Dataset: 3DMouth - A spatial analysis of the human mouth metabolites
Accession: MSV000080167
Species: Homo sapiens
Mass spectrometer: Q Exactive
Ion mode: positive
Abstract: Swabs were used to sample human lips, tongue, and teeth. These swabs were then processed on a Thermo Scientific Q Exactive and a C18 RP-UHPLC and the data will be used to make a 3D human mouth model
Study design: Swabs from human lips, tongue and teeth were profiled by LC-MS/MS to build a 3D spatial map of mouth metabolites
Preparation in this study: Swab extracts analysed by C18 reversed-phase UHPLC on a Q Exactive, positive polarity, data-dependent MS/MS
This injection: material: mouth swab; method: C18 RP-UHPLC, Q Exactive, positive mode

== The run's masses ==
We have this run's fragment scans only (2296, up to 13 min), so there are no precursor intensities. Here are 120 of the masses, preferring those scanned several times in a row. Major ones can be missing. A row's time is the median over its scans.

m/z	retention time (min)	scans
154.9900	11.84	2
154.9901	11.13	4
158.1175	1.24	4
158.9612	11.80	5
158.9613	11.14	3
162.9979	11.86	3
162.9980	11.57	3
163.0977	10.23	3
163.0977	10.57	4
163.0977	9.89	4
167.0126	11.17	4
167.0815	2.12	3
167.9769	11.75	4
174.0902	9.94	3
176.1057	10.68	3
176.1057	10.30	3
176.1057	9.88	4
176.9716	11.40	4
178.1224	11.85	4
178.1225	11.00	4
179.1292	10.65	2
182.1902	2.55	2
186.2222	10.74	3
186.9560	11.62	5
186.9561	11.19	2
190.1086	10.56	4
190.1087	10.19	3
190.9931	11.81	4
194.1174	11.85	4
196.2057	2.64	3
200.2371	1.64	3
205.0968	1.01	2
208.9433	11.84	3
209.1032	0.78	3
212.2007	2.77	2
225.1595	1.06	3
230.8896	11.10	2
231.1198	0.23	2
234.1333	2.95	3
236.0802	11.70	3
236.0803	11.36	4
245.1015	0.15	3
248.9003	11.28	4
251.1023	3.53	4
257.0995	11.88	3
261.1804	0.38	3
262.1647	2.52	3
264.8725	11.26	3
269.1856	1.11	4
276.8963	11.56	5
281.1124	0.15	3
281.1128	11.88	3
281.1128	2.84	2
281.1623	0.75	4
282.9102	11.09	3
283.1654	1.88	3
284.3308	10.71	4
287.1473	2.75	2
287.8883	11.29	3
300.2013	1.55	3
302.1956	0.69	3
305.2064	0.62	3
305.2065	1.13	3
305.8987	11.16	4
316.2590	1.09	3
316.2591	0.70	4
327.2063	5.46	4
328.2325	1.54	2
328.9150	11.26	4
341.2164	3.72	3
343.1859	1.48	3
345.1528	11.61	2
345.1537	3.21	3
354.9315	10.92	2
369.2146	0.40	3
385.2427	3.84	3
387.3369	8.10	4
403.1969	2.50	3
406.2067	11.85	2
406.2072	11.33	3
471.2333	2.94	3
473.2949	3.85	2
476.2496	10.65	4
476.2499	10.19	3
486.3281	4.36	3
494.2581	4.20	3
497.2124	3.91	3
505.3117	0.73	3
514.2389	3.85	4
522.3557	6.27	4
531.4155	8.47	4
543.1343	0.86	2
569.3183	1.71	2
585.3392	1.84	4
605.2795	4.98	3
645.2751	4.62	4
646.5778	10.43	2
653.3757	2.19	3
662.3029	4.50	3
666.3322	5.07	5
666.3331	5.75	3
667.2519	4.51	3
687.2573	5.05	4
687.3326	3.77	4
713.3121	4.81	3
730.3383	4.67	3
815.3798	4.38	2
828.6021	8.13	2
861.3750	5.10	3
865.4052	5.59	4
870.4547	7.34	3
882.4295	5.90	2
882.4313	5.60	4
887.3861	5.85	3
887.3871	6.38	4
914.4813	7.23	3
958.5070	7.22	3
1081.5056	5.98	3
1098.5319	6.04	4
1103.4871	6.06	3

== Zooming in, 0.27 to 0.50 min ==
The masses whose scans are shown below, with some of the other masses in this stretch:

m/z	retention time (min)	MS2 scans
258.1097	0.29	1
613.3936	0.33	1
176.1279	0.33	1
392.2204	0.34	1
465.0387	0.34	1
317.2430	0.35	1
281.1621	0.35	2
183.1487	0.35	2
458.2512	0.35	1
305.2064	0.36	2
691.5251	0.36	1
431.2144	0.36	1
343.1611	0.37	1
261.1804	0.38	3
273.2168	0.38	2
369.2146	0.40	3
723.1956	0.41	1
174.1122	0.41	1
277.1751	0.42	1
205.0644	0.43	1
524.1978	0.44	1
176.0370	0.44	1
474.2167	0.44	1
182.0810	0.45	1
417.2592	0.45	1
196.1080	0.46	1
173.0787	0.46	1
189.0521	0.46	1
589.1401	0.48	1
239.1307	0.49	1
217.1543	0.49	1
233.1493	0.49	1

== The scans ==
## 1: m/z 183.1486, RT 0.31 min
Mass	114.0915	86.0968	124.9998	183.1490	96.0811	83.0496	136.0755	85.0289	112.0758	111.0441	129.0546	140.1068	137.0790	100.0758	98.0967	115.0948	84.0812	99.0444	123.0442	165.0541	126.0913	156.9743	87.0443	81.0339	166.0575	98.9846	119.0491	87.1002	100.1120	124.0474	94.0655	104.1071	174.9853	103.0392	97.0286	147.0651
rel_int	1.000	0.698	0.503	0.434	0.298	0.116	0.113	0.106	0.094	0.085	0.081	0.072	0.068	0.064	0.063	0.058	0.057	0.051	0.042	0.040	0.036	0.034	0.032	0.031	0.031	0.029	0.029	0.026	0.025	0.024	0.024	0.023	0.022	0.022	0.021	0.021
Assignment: C10H19N2O+; most likely C10H18N2O as [M+H]+. No structure assigned. This scan alone may not settle the call.
Annotated peaks:
  83.0496 C5H7O+
  84.0812 C5H10N+
  86.0968 C5H12N+
  96.0811 C6H10N+
  98.0967 C6H12N+
  100.0758 C5H10NO+
  112.0758 C6H10NO+
  114.0915 C6H12NO+
  140.1068 C8H14NO+
  183.1490 C10H19N2O+ (precursor)

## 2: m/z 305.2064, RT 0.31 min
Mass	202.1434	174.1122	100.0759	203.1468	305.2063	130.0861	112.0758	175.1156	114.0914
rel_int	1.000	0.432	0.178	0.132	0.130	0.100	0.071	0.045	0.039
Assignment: Tentative formulas, best first: C14H29N2O5+, score 0.73. The first would be C14H28N2O5 as [M+H]+. If C14H29N2O5+: fragment formulas: 202.1434 C10H20NO3+, 174.1122 C8H16NO3+, 130.0861 C6H12NO2+, 112.0758 C6H10NO+, 100.0759 C5H10NO+.

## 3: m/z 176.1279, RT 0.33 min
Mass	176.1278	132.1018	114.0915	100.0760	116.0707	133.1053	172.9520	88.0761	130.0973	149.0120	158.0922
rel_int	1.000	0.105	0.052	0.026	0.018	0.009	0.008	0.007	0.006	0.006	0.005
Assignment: C8H18NO3+; most likely C8H17NO3 as [M+H]+. No structure assigned.
Annotated peaks:
  88.0761 C4H10NO+
  100.0760 C5H10NO+
  114.0915 C6H12NO+
  116.0707 C5H10NO2+
  132.1018 C6H14NO2+
  176.1278 C8H18NO3+ (precursor)

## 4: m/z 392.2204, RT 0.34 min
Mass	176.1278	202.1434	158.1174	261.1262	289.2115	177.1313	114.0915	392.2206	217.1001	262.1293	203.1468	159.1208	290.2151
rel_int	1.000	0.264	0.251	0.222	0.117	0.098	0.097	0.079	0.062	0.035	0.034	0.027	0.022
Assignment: By mass alone: 114.0915 C6H12NO+. Tentative formulas, best first: C17H34N3O5S+, score 0.21.

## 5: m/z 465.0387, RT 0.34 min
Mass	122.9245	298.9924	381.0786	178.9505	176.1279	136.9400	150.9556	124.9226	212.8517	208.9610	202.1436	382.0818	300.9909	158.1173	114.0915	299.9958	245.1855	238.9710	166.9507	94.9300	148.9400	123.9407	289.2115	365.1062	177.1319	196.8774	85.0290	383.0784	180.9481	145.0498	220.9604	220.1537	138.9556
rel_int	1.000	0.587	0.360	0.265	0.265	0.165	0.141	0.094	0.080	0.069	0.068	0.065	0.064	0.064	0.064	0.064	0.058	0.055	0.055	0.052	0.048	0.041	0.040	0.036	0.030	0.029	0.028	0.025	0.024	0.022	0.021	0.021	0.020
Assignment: Likely inorganic or metal-containing ion.

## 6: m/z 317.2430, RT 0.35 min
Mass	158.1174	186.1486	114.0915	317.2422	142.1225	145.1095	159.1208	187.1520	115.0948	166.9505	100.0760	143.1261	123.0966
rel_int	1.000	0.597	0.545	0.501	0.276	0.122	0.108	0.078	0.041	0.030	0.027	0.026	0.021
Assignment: Tentative formulas, best first: C16H33N2O4+, score 0.80. The first would be C16H32N2O4 as [M+H]+. If C16H33N2O4+: assigned product ions: 186.1486 C10H20NO2+, 158.1174 C8H16NO2+, 142.1225 C8H16NO+, 114.0915 C6H12NO+.

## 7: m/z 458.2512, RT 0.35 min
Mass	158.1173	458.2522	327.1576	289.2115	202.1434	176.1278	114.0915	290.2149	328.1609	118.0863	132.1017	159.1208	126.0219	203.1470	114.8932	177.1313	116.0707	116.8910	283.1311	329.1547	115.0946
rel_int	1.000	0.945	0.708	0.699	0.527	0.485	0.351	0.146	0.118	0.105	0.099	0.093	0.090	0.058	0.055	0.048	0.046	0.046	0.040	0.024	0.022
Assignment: By mass alone: 118.0863 C5H12NO2+, 114.0915 C6H12NO+.

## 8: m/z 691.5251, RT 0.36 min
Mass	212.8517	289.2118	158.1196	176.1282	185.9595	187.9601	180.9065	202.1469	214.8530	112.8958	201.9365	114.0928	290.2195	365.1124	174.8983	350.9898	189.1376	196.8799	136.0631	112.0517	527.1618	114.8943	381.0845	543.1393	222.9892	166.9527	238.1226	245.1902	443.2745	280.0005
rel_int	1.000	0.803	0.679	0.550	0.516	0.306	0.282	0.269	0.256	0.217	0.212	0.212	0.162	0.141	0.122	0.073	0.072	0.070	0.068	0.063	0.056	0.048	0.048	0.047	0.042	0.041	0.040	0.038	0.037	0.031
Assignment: Likely inorganic or metal-containing ion. This scan alone may not settle the call.

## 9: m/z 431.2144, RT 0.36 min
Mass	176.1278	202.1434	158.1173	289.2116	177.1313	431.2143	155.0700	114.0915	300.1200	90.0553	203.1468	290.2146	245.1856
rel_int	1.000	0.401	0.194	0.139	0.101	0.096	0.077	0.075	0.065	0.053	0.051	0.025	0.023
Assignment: By mass alone: 114.0915 C6H12NO+, 90.0553 C3H8NO2+.

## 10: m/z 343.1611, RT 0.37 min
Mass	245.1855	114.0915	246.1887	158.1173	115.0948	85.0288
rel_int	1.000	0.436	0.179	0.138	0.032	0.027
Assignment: Mass differences fit H3PO4 to 245.1855. By mass alone: 114.0915 C6H12NO+.

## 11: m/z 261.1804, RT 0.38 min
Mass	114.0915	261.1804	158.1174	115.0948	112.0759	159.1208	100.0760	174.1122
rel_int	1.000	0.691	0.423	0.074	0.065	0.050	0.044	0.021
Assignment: C12H25N2O4+; most likely C12H24N2O4 as [M+H]+. No structure assigned.
Annotated peaks:
  100.0760 C5H10NO+
  112.0759 C6H10NO+
  114.0915 C6H12NO+
  158.1174 C8H16NO2+
  261.1804 C12H25N2O4+ (precursor)
Chance of each structure for C12H24N2O4 [M+H]+:
  [O-][N+]1(CCOCCN2CCOCC2)CCOCC1 (in silico): 0.12
  none of these: 0.88

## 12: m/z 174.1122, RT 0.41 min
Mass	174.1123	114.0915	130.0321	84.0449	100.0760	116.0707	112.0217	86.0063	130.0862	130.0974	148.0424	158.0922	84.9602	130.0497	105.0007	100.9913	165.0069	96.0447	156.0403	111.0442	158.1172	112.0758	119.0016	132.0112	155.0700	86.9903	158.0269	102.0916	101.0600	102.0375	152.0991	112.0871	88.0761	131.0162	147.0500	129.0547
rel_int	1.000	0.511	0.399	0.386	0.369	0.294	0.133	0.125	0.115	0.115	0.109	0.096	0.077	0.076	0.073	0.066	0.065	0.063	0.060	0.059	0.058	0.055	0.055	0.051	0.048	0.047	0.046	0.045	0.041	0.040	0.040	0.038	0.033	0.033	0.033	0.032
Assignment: C8H16NO3+; most likely C8H15NO3 as [M+H]+. No structure assigned.
Annotated peaks:
  84.0449 C4H6NO+
  88.0761 C4H10NO+
  96.0447 C5H6NO+
  100.0760 C5H10NO+
  101.0600 C5H9O2+
  102.0916 C5H12NO+
  111.0442 C6H7O2+
  112.0758 C6H10NO+
  114.0915 C6H12NO+
  116.0707 C5H10NO2+
  129.0547 C6H9O3+
  130.0497 C5H8NO3+
  130.0862 C6H12NO2+
  174.1123 C8H16NO3+ (precursor)
Chance of each structure:
  CC(=O)CC(C)NC(C)C(=O)O as [M+H]+: 0.06
  (4,4-dimethylmorpholin-4-ium-2-yl) acetate, CC(=O)OC1C[N+](C)(C)CCO1 as [M]+: 0.05
  none of these: 0.89

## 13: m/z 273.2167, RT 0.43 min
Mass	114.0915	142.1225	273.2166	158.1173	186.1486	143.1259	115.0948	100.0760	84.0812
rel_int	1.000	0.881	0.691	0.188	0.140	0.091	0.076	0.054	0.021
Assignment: Tentative formulas, best first: C14H29N2O3+, score 0.85. The first would be C14H28N2O3 as [M+H]+. If C14H29N2O3+: peaks explained: 186.1486 C10H20NO2+, 158.1173 C8H16NO2+, 142.1225 C8H16NO+, 114.0915 C6H12NO+, 100.0760 C5H10NO+.

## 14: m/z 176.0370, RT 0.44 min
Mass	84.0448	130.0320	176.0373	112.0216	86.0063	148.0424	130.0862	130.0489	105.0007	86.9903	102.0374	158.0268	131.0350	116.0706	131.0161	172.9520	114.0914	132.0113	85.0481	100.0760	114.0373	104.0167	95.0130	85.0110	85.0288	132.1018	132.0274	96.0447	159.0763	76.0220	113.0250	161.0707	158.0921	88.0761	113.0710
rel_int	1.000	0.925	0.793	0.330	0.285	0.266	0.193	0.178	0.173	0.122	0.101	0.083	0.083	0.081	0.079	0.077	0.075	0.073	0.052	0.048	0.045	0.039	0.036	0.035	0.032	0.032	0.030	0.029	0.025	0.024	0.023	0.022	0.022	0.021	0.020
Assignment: The ion is C6H10NO3S+. Class: Carboxylic acids and derivatives.
Annotated peaks:
  84.0448 C4H6NO+
  86.0063 C3H4NS+
  86.9903 C3H3OS+
  100.0760 C5H10NO+
  102.0374 C4H8NS+
  105.0007 C3H5O2S+
  112.0216 C5H6NS+
  114.0373 C5H8NS+
  116.0706 C5H10NO2+
  130.0320 C5H8NOS+
  131.0161 C5H7O2S+
  132.0113 C4H6NO2S+
  148.0424 C5H10NO2S+
  158.0268 C6H8NO2S+
  176.0373 C6H10NO3S+ (precursor)

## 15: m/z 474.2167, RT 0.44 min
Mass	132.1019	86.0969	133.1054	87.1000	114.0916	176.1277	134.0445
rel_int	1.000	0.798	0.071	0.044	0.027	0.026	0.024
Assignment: By mass alone: 86.0969 C5H12N+.

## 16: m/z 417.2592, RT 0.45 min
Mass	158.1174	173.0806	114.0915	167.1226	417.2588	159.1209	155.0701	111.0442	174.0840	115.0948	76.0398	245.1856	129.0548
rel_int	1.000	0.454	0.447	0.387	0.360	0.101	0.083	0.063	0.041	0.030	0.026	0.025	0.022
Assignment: By mass alone: 114.0915 C6H12NO+, 111.0442 C6H7O2+. Tentative formulas, best first: C20H37N2O7+, score 0.31.

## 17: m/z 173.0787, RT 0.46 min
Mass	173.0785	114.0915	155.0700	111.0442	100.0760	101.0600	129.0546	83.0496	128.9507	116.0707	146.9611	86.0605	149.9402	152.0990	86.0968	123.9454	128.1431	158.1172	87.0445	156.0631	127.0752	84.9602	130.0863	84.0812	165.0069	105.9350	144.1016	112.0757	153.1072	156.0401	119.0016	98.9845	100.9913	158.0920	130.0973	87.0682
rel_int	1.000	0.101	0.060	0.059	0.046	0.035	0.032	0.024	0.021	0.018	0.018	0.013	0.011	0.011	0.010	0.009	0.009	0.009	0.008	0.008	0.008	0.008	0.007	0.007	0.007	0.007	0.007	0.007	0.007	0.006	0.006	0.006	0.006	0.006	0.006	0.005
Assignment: By mass alone: 116.0707 C5H10NO2+, 101.0600 C5H9O2+, 100.0760 C5H10NO+.

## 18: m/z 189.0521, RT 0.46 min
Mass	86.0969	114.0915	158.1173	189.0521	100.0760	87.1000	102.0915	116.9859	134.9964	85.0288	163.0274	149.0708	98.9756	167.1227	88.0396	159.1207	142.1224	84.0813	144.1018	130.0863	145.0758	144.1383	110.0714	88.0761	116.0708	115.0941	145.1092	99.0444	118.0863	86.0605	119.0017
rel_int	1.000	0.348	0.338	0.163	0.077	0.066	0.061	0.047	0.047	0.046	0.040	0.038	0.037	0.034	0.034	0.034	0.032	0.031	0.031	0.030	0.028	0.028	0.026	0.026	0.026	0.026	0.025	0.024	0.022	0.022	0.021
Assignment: By mass alone: 100.0760 C5H10NO+.

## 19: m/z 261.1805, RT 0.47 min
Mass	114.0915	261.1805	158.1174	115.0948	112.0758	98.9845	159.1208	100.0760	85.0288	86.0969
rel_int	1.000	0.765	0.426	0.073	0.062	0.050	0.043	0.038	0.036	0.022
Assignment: C12H25N2O4+; most likely C12H24N2O4 as [M+H]+. No structure assigned.
Annotated peaks:
  112.0758 C6H10NO+
  114.0915 C6H12NO+
  158.1174 C8H16NO2+
  261.1805 C12H25N2O4+ (precursor)
Chance of each structure for C12H24N2O4 [M+H]+:
  [O-][N+]1(CCOCCN2CCOCC2)CCOCC1 (in silico): 0.12
  none of these: 0.88

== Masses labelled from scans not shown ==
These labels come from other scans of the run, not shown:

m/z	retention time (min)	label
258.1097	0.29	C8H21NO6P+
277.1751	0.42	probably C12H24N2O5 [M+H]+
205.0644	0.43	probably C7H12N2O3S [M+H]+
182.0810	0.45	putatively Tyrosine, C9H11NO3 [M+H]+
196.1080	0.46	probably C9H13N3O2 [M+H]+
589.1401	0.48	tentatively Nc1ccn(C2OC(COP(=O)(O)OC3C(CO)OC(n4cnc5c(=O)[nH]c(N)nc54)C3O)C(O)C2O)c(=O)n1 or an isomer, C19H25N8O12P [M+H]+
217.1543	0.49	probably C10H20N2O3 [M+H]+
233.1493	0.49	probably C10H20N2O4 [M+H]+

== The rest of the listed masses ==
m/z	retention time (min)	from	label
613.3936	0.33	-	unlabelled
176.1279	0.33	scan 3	probably C8H17NO3 [M+H]+
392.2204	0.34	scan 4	unlabelled
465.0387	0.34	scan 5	probably an inorganic or metal-containing ion
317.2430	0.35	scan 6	unlabelled
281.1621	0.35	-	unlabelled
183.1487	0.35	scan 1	probably C10H18N2O [M+H]+
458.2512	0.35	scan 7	unlabelled
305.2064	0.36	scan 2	unlabelled
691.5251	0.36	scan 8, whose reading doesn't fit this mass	unlabelled
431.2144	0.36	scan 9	unlabelled
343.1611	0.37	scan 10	unlabelled
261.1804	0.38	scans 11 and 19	probably C12H24N2O4 [M+H]+
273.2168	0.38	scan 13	unlabelled
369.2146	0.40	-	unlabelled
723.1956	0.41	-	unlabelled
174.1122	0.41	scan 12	probably C8H15NO3 [M+H]+
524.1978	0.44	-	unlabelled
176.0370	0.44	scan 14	C6H10NO3S+
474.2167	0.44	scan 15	unlabelled
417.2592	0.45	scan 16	unlabelled
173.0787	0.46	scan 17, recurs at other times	unlabelled (perhaps background, or a peak's tail)
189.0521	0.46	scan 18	unlabelled
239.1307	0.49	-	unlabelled